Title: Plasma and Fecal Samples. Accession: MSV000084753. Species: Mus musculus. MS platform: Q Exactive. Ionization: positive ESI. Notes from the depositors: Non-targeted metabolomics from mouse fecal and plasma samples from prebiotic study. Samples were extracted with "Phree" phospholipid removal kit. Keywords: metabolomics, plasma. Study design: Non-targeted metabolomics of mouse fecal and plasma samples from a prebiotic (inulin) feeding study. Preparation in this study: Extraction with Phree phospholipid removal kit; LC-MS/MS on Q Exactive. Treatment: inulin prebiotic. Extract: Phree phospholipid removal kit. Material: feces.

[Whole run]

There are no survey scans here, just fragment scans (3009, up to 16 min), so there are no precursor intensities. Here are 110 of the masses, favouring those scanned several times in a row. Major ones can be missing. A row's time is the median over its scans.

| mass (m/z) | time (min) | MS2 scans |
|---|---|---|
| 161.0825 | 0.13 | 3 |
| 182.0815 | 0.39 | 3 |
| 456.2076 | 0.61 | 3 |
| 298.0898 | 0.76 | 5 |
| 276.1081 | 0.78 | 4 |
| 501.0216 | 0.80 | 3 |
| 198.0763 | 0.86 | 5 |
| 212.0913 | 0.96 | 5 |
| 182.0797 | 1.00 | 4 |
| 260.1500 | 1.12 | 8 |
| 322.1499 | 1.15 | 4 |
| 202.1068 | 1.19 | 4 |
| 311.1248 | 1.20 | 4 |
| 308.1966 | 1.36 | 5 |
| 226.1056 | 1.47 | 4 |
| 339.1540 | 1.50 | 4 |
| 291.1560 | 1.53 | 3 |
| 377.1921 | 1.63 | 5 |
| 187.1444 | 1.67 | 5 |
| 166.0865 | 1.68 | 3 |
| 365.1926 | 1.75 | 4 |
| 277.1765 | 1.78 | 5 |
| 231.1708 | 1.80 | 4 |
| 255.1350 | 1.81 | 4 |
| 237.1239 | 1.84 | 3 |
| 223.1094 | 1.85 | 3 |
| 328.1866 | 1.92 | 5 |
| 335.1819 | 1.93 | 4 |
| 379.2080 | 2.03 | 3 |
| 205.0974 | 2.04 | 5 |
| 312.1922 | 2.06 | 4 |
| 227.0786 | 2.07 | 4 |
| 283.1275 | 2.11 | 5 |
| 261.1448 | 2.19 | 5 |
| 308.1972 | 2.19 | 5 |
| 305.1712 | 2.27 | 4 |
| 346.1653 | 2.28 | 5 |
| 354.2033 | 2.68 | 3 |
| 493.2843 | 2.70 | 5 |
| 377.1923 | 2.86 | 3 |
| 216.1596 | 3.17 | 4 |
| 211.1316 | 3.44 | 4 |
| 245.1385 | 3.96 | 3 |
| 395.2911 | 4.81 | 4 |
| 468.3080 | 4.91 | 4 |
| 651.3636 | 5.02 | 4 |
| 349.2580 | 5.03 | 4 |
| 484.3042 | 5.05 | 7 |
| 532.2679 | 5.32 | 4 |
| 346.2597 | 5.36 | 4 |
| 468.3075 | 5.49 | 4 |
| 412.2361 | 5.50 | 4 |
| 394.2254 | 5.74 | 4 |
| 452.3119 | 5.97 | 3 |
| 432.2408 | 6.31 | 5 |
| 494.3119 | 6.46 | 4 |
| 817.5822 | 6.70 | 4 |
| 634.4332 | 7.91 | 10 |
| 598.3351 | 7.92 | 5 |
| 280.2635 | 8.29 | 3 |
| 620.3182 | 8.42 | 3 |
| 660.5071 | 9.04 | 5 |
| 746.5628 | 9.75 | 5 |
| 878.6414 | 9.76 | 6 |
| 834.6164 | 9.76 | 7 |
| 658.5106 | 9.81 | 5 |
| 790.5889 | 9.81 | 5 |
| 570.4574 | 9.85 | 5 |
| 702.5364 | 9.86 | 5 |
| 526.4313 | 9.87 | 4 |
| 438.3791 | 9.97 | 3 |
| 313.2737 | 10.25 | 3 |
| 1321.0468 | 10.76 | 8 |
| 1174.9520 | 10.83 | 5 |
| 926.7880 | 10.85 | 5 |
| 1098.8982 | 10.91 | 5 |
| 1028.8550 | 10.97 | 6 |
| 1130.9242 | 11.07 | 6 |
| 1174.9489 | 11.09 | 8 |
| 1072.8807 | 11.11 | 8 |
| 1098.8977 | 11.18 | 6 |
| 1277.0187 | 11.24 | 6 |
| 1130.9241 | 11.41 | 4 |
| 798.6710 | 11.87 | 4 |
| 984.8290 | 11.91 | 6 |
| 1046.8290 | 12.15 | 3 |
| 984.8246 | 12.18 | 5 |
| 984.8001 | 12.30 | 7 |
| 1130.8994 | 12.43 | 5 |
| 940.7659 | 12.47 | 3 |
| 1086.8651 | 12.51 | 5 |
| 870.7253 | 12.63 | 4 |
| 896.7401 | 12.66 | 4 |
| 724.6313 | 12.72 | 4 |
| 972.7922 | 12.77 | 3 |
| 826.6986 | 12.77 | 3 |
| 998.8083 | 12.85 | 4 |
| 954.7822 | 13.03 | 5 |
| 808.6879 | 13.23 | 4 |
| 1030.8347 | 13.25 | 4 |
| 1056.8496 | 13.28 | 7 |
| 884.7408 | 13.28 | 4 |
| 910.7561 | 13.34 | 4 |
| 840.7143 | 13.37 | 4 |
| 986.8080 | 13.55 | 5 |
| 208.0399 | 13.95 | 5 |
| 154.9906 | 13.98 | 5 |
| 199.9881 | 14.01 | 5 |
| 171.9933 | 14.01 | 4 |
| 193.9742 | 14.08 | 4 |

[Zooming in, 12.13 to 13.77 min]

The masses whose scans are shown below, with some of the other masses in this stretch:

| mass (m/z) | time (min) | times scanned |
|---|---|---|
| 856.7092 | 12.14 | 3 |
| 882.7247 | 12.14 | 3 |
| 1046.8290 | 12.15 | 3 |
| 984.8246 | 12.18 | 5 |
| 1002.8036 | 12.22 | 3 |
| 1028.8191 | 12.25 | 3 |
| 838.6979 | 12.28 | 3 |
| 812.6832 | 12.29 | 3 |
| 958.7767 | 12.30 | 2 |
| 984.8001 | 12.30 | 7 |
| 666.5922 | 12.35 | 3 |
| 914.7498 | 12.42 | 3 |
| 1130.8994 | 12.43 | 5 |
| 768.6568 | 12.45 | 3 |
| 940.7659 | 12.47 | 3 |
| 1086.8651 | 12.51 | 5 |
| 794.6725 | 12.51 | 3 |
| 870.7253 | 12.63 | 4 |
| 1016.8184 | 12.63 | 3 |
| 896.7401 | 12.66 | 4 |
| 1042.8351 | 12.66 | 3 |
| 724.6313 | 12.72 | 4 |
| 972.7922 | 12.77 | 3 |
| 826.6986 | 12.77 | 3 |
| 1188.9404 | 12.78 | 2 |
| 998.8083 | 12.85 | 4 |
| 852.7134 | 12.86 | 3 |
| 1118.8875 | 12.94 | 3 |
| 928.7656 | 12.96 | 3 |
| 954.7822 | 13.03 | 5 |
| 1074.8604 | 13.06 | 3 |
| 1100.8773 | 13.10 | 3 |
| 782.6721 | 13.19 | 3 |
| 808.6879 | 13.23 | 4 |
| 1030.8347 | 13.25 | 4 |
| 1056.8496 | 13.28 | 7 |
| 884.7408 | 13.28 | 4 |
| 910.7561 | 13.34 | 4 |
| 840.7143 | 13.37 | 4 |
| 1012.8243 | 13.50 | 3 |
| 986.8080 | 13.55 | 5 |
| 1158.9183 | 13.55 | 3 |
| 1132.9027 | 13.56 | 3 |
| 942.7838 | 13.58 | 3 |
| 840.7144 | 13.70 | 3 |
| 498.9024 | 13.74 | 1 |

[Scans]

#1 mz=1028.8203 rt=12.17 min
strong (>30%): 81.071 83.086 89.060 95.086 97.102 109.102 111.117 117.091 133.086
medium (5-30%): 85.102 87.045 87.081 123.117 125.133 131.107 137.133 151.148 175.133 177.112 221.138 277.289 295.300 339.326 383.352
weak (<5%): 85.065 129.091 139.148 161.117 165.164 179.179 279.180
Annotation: Fragments with one fitting formula: 151.148 C11H19+, 137.133 C10H17+, 133.086 C6H13O3+, 131.107 C7H15O2+, 125.133 C9H17+, 123.117 C9H15+, 117.091 C6H13O2+, 111.117 C8H15+, 109.102 C8H13+, 97.102 C7H13+, 95.086 C7H11+, 89.060 C4H9O2+, 87.081 C5H11O+, 87.045 C4H7O2+, 85.102 C6H13+, 83.086 C6H11+, 81.071 C6H9+. Commonly read as 133.086 (polyethylene glycol unit), 89.060 (polyethylene glycol unit), though other structures fit.

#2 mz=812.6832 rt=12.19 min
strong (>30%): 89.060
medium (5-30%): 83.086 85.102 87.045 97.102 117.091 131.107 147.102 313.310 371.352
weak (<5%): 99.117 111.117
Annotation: Ion formula probably C44H94NO11+. Estimated probability 0.72.
Peaks: 83.086 = C6H11+; 85.102 = C6H13+; 87.045 = C4H7O2+; 97.102 = C7H13+; 99.117 = C7H15+; 111.117 = C8H15+; 117.091 = C6H13O2+; 131.107 = C7H15O2+; 147.102 = C7H15O3+; 313.310 = C20H41O2+; 371.352 = C23H47O3+

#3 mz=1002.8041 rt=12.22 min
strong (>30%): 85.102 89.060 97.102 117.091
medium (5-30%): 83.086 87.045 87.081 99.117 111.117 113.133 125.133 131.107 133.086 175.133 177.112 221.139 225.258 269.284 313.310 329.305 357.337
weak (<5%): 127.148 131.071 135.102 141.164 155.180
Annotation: Ion formula probably C53H112NO15+. Estimated probability 0.72.
Peaks: 83.086 = C6H11+; 85.102 = C6H13+; 87.045 = C4H7O2+; 87.081 = C5H11O+; 97.102 = C7H13+; 99.117 = C7H15+; 111.117 = C8H15+; 113.133 = C8H17+; 117.091 = C6H13O2+; 125.133 = C9H17+; 127.148 = C9H19+; 131.107 = C7H15O2+; 135.102 = C6H15O3+; 175.133 = C9H19O3+; 225.258 = C16H33+; 269.284 = C18H37O+; 313.310 = C20H41O2+; 329.305 = C20H41O3+; 357.337 = C22H45O3+

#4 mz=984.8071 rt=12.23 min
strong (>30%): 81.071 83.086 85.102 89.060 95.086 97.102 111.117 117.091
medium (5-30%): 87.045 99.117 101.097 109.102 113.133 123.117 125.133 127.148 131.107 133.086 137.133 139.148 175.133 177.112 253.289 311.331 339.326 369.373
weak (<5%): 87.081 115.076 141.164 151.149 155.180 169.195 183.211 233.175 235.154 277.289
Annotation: Fragments with one fitting formula: 139.148 C10H19+, 137.133 C10H17+, 133.086 C6H13O3+, 131.107 C7H15O2+, 127.148 C9H19+, 125.133 C9H17+, 123.117 C9H15+, 117.091 C6H13O2+, 113.133 C8H17+, 111.117 C8H15+, 109.102 C8H13+, 101.097 C6H13O+, 99.117 C7H15+, 97.102 C7H13+, 95.086 C7H11+, 89.060 C4H9O2+, 87.045 C4H7O2+, 85.102 C6H13+, 83.086 C6H11+, 81.071 C6H9+. Commonly read as 89.060 (polyethylene glycol unit), though other structures fit.

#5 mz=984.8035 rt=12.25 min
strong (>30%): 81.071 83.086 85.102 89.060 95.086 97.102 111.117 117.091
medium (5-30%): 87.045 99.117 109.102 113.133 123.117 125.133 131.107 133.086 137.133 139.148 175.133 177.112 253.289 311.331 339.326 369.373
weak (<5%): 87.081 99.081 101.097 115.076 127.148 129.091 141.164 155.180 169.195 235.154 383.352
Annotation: Fragments with one fitting formula: 139.148 C10H19+, 137.133 C10H17+, 133.086 C6H13O3+, 131.107 C7H15O2+, 125.133 C9H17+, 123.117 C9H15+, 117.091 C6H13O2+, 113.133 C8H17+, 111.117 C8H15+, 109.102 C8H13+, 99.117 C7H15+, 97.102 C7H13+, 95.086 C7H11+, 89.060 C4H9O2+, 87.045 C4H7O2+, 85.102 C6H13+, 83.086 C6H11+, 81.071 C6H9+. Commonly read as 89.060 (polyethylene glycol unit), though other structures fit.

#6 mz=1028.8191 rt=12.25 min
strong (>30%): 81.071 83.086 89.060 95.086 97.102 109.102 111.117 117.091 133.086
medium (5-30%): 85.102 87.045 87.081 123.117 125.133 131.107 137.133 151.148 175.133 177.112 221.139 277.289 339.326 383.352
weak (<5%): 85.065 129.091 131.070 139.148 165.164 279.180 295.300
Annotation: Fragments with one fitting formula: 151.148 C11H19+, 137.133 C10H17+, 133.086 C6H13O3+, 131.107 C7H15O2+, 125.133 C9H17+, 123.117 C9H15+, 117.091 C6H13O2+, 111.117 C8H15+, 109.102 C8H13+, 97.102 C7H13+, 95.086 C7H11+, 89.060 C4H9O2+, 87.081 C5H11O+, 87.045 C4H7O2+, 85.102 C6H13+, 83.086 C6H11+, 81.071 C6H9+. Commonly read as 133.086 (polyethylene glycol unit), 89.060 (polyethylene glycol unit), though other structures fit.

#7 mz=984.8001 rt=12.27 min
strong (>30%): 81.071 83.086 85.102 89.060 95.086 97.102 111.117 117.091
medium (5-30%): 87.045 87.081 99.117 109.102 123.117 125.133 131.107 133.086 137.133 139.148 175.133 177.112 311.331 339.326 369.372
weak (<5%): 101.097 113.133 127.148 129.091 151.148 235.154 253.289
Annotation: Fragments with one fitting formula: 139.148 C10H19+, 137.133 C10H17+, 131.107 C7H15O2+, 125.133 C9H17+, 123.117 C9H15+, 117.091 C6H13O2+, 111.117 C8H15+, 109.102 C8H13+, 99.117 C7H15+, 97.102 C7H13+, 95.086 C7H11+, 89.060 C4H9O2+, 87.081 C5H11O+, 87.045 C4H7O2+, 85.102 C6H13+, 83.086 C6H11+, 81.071 C6H9+. Commonly read as 89.060 (polyethylene glycol unit), though other structures fit.

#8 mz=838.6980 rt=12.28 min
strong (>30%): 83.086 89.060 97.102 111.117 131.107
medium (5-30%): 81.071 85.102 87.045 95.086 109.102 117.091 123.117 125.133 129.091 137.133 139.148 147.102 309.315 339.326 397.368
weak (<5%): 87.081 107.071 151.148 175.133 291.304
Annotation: Fragments with one fitting formula: 147.102 C7H15O3+, 139.148 C10H19+, 137.133 C10H17+, 131.107 C7H15O2+, 129.091 C7H13O2+, 125.133 C9H17+, 123.117 C9H15+, 117.091 C6H13O2+, 111.117 C8H15+, 109.102 C8H13+, 97.102 C7H13+, 95.086 C7H11+, 89.060 C4H9O2+, 87.045 C4H7O2+, 85.102 C6H13+, 83.086 C6H11+, 81.071 C6H9+. Commonly read as 89.060 (polyethylene glycol unit), though other structures fit.

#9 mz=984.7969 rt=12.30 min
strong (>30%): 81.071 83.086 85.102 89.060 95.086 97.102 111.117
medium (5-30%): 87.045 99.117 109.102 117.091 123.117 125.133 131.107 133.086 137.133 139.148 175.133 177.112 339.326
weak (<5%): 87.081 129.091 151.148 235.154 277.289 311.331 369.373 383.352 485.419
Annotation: Ion formula probably C53H110NO14+. Another ion of the same compound would help confirm this. Estimated probability 0.62.
Peaks: 81.071 = C6H9+; 83.086 = C6H11+; 85.102 = C6H13+; 87.045 = C4H7O2+; 87.081 = C5H11O+; 95.086 = C7H11+; 97.102 = C7H13+; 99.117 = C7H15+; 109.102 = C8H13+; 111.117 = C8H15+; 117.091 = C6H13O2+; 123.117 = C9H15+; 125.133 = C9H17+; 131.107 = C7H15O2+; 137.133 = C10H17+; 139.148 = C10H19+; 151.148 = C11H19+; 175.133 = C9H19O3+; 235.154 = C11H23O5+; 311.331 = C21H43O+; 339.326 = C22H43O2+; 369.373 = C24H49O2+

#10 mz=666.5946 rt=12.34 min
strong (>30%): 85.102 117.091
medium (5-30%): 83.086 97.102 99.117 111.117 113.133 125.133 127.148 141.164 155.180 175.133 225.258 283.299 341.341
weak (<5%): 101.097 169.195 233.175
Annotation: Fragments with one fitting formula: 155.180 C11H23+, 141.164 C10H21+, 127.148 C9H19+, 125.133 C9H17+, 117.091 C6H13O2+, 113.133 C8H17+, 111.117 C8H15+, 99.117 C7H15+, 97.102 C7H13+, 85.102 C6H13+, 83.086 C6H11+. Formula candidates: C41H81NO3P+, score 0.15.

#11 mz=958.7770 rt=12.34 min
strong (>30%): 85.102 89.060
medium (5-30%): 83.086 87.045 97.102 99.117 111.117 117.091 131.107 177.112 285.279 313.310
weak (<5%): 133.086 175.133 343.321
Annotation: C51H108NO14+; most likely C51H104O14 as [M+NH4]+. No structure assigned. Estimated probability 0.72.
Peaks: 83.086 = C6H11+; 85.102 = C6H13+; 87.045 = C4H7O2+; 97.102 = C7H13+; 99.117 = C7H15+; 111.117 = C8H15+; 117.091 = C6H13O2+; 131.107 = C7H15O2+; 175.133 = C9H19O3+; 285.279 = C18H37O2+; 313.310 = C20H41O2+; 343.321 = C21H43O3+

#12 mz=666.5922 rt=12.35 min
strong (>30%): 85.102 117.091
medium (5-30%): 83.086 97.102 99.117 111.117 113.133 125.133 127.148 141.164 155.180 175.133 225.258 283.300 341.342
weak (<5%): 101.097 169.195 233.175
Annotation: Fragments with one fitting formula: 155.180 C11H23+, 141.164 C10H21+, 127.148 C9H19+, 125.133 C9H17+, 117.091 C6H13O2+, 113.133 C8H17+, 111.117 C8H15+, 99.117 C7H15+, 97.102 C7H13+, 85.102 C6H13+, 83.086 C6H11+.

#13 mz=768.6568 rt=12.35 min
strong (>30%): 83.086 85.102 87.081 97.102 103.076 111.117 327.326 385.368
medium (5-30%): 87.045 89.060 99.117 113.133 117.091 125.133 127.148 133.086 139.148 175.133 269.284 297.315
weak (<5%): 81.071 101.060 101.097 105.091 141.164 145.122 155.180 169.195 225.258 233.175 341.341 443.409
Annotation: C42H90NO10+; most likely C42H86O10 as [M+NH4]+. No structure assigned. Estimated probability 0.81. Likely class: Organooxygen compounds.
Ranked candidates for C42H86O10 [M+NH4]+: CCCCCCCCCCCCCCCCOCCOCC(C)OCC(C)OCC(C)OCC(C)OCC(C)OCC(C)OCC(C)OCC(C)O (in silico) (13%); something else (87%)
Peaks: 81.071 = C6H9+; 83.086 = C6H11+; 85.102 = C6H13+; 87.045 = C4H7O2+; 87.081 = C5H11O+; 97.102 = C7H13+; 99.117 = C7H15+; 103.076 = C5H11O2+; 111.117 = C8H15+; 113.133 = C8H17+; 117.091 = C6H13O2+; 125.133 = C9H17+; 127.148 = C9H19+; 139.148 = C10H19+; 141.164 = C10H21+; 145.122 = C8H17O2+; 155.180 = C11H23+; 175.133 = C9H19O3+; 269.284 = C18H37O+; 297.315 = C20H41O+; 327.326 = C21H43O2+; 341.341 = C22H45O2+; 385.368 = C24H49O3+

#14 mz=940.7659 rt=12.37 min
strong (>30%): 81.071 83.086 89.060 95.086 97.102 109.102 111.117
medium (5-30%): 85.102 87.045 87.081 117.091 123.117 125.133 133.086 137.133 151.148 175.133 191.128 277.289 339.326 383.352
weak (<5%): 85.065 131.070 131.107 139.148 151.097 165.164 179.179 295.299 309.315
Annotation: Ion formula probably C51H106NO13+. Another ion of the same compound would help confirm this. Estimated probability 0.74.
Peaks: 81.071 = C6H9+; 83.086 = C6H11+; 85.065 = C5H9O+; 85.102 = C6H13+; 87.045 = C4H7O2+; 87.081 = C5H11O+; 95.086 = C7H11+; 97.102 = C7H13+; 109.102 = C8H13+; 111.117 = C8H15+; 117.091 = C6H13O2+; 123.117 = C9H15+; 125.133 = C9H17+; 137.133 = C10H17+; 139.148 = C10H19+; 151.097 = C6H15O4+; 151.148 = C11H19+; 165.164 = C12H21+; 175.133 = C9H19O3+; 191.128 = C9H19O4+; 277.289 = C20H37+; 295.299 = C20H39O+; 339.326 = C22H43O2+; 383.352 = C24H47O3+

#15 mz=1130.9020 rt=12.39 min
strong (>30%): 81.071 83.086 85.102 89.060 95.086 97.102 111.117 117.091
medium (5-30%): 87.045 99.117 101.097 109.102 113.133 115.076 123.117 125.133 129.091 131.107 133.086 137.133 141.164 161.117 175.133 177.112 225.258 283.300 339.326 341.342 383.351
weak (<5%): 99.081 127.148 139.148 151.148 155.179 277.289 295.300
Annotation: Fragments with one fitting formula: 141.164 C10H21+, 137.133 C10H17+, 133.086 C6H13O3+, 131.107 C7H15O2+, 129.091 C7H13O2+, 125.133 C9H17+, 123.117 C9H15+, 117.091 C6H13O2+, 115.076 C6H11O2+, 113.133 C8H17+, 111.117 C8H15+, 109.102 C8H13+, 101.097 C6H13O+, 99.117 C7H15+, 97.102 C7H13+, 95.086 C7H11+, 89.060 C4H9O2+, 87.045 C4H7O2+, 85.102 C6H13+, 83.086 C6H11+, 81.071 C6H9+. Commonly read as 133.086 (polyethylene glycol unit), 89.060 (polyethylene glycol unit), though other structures fit.

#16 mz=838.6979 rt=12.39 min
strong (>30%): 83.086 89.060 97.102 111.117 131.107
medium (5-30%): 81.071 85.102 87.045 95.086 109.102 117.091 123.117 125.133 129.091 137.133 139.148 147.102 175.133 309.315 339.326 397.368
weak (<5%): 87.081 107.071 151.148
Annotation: Fragments with one fitting formula: 139.148 C10H19+, 137.133 C10H17+, 131.107 C7H15O2+, 129.091 C7H13O2+, 125.133 C9H17+, 123.117 C9H15+, 117.091 C6H13O2+, 111.117 C8H15+, 109.102 C8H13+, 97.102 C7H13+, 95.086 C7H11+, 89.060 C4H9O2+, 87.045 C4H7O2+, 85.102 C6H13+, 83.086 C6H11+, 81.071 C6H9+. Commonly read as 89.060 (polyethylene glycol unit), though other structures fit.

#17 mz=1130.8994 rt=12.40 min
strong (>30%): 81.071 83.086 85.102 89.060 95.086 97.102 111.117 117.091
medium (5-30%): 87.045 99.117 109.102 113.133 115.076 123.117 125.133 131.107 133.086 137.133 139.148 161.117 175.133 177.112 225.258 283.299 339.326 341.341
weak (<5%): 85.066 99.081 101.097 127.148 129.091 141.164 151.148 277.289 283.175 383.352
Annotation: Fragments with one fitting formula: 139.148 C10H19+, 137.133 C10H17+, 133.086 C6H13O3+, 131.107 C7H15O2+, 125.133 C9H17+, 123.117 C9H15+, 117.091 C6H13O2+, 115.076 C6H11O2+, 113.133 C8H17+, 111.117 C8H15+, 109.102 C8H13+, 99.117 C7H15+, 97.102 C7H13+, 95.086 C7H11+, 89.060 C4H9O2+, 87.045 C4H7O2+, 85.102 C6H13+, 83.086 C6H11+, 81.071 C6H9+. Commonly read as 133.086 (polyethylene glycol unit), 89.060 (polyethylene glycol unit), though other structures fit.

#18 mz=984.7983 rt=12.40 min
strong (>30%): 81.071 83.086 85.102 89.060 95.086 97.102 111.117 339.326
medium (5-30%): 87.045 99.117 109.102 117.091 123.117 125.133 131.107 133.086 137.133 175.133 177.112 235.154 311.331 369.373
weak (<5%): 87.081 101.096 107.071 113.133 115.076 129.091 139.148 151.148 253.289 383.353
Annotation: Fragments with one fitting formula: 137.133 C10H17+, 133.086 C6H13O3+, 131.107 C7H15O2+, 125.133 C9H17+, 123.117 C9H15+, 117.091 C6H13O2+, 111.117 C8H15+, 109.102 C8H13+, 99.117 C7H15+, 97.102 C7H13+, 95.086 C7H11+, 89.060 C4H9O2+, 87.045 C4H7O2+, 85.102 C6H13+, 83.086 C6H11+, 81.071 C6H9+. Commonly read as 89.060 (polyethylene glycol unit), though other structures fit.

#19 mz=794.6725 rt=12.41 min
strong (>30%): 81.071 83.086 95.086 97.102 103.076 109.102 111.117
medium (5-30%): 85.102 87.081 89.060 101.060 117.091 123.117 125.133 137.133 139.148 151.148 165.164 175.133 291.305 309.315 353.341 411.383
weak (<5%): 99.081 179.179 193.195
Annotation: Fragments with one fitting formula: 165.164 C12H21+, 151.148 C11H19+, 139.148 C10H19+, 137.133 C10H17+, 125.133 C9H17+, 123.117 C9H15+, 117.091 C6H13O2+, 111.117 C8H15+, 109.102 C8H13+, 103.076 C5H11O2+, 101.060 C5H9O2+, 97.102 C7H13+, 95.086 C7H11+, 89.060 C4H9O2+, 87.081 C5H11O+, 85.102 C6H13+, 83.086 C6H11+, 81.071 C6H9+.

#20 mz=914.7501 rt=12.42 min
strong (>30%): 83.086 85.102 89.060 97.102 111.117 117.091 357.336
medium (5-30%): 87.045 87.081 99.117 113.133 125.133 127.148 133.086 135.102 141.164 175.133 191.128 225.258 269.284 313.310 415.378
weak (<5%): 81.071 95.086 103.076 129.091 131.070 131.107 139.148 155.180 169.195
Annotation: C49H104NO13+; most likely C49H100O13 as [M+NH4]+. No structure assigned. Estimated probability 0.79.
Peaks: 83.086 = C6H11+; 85.102 = C6H13+; 87.045 = C4H7O2+; 87.081 = C5H11O+; 97.102 = C7H13+; 99.117 = C7H15+; 111.117 = C8H15+; 113.133 = C8H17+; 117.091 = C6H13O2+; 125.133 = C9H17+; 127.148 = C9H19+; 131.070 = C6H11O3+; 131.107 = C7H15O2+; 135.102 = C6H15O3+; 139.148 = C10H19+; 141.164 = C10H21+; 155.180 = C11H23+; 175.133 = C9H19O3+; 191.128 = C9H19O4+; 225.258 = C16H33+; 269.284 = C18H37O+; 313.310 = C20H41O2+; 357.336 = C22H45O3+; 415.378 = C25H51O4+

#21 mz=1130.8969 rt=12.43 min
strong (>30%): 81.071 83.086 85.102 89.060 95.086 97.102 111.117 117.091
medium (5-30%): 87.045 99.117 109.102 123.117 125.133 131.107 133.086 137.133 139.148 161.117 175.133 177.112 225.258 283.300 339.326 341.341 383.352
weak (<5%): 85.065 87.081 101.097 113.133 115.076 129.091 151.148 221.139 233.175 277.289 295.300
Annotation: Fragments with one fitting formula: 139.148 C10H19+, 137.133 C10H17+, 133.086 C6H13O3+, 131.107 C7H15O2+, 125.133 C9H17+, 123.117 C9H15+, 117.091 C6H13O2+, 111.117 C8H15+, 109.102 C8H13+, 99.117 C7H15+, 97.102 C7H13+, 95.086 C7H11+, 89.060 C4H9O2+, 87.045 C4H7O2+, 85.102 C6H13+, 83.086 C6H11+, 81.071 C6H9+. Commonly read as 133.086 (polyethylene glycol unit), 89.060 (polyethylene glycol unit), though other structures fit.

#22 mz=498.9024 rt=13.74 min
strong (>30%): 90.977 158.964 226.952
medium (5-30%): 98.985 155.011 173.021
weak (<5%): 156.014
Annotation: Reads as salt cluster ion. Estimated probability 0.96.

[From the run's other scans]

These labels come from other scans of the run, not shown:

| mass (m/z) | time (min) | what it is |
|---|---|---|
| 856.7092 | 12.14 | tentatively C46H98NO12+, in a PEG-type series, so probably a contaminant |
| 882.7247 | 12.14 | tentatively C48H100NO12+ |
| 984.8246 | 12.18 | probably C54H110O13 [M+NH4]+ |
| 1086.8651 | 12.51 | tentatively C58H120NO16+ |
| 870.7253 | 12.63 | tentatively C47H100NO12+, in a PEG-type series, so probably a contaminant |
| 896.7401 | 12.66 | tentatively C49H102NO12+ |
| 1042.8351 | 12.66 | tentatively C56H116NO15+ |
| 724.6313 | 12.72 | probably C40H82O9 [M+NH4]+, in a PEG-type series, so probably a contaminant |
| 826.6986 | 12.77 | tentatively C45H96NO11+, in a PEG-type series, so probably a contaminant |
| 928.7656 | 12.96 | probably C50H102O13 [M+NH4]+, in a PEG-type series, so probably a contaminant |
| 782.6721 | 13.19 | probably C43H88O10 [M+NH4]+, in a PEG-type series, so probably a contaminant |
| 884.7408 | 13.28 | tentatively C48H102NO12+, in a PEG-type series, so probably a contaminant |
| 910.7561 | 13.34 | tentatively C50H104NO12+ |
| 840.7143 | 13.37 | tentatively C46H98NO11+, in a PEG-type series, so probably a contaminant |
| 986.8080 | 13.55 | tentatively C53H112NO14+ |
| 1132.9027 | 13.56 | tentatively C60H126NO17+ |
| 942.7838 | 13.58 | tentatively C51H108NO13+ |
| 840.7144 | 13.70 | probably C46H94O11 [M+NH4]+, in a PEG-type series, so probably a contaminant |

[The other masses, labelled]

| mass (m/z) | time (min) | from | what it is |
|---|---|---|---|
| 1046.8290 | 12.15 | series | probably a PEG-type polymer or detergent, one of a series with steps of C2H4O |
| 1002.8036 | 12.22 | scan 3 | tentatively C53H112NO15+, in a PEG-type series, so probably a contaminant |
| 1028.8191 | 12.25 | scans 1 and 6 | unassigned |
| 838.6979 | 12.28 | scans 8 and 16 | unassigned |
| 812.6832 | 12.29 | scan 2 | tentatively C44H94NO11+, in a PEG-type series, so probably a contaminant |
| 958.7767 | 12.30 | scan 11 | probably C51H104O14 [M+NH4]+, in a PEG-type series, so probably a contaminant |
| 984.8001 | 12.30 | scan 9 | tentatively C53H110NO14+ |
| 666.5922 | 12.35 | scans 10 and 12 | unassigned |
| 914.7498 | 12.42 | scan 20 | probably C49H100O13 [M+NH4]+, in a PEG-type series, so probably a contaminant |
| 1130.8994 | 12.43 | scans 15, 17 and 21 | unassigned |
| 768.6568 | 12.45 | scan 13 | probably C42H86O10 [M+NH4]+, in a PEG-type series, so probably a contaminant |
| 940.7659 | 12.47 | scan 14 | tentatively C51H106NO13+ |
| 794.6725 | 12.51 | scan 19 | unassigned |
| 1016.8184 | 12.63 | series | probably a PEG-type polymer or detergent, one of a series with steps of C2H4O |
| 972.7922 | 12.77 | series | probably a PEG-type polymer or detergent, one of a series with steps of C2H4O |
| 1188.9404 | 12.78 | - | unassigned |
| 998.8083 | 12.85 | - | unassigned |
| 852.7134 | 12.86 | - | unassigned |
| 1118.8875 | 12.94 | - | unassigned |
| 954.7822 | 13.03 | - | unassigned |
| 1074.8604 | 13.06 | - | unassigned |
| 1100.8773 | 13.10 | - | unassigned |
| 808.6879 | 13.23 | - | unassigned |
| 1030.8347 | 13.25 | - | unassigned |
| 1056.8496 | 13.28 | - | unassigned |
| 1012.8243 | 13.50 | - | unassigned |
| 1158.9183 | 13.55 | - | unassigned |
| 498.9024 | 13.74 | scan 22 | probably a salt cluster ion |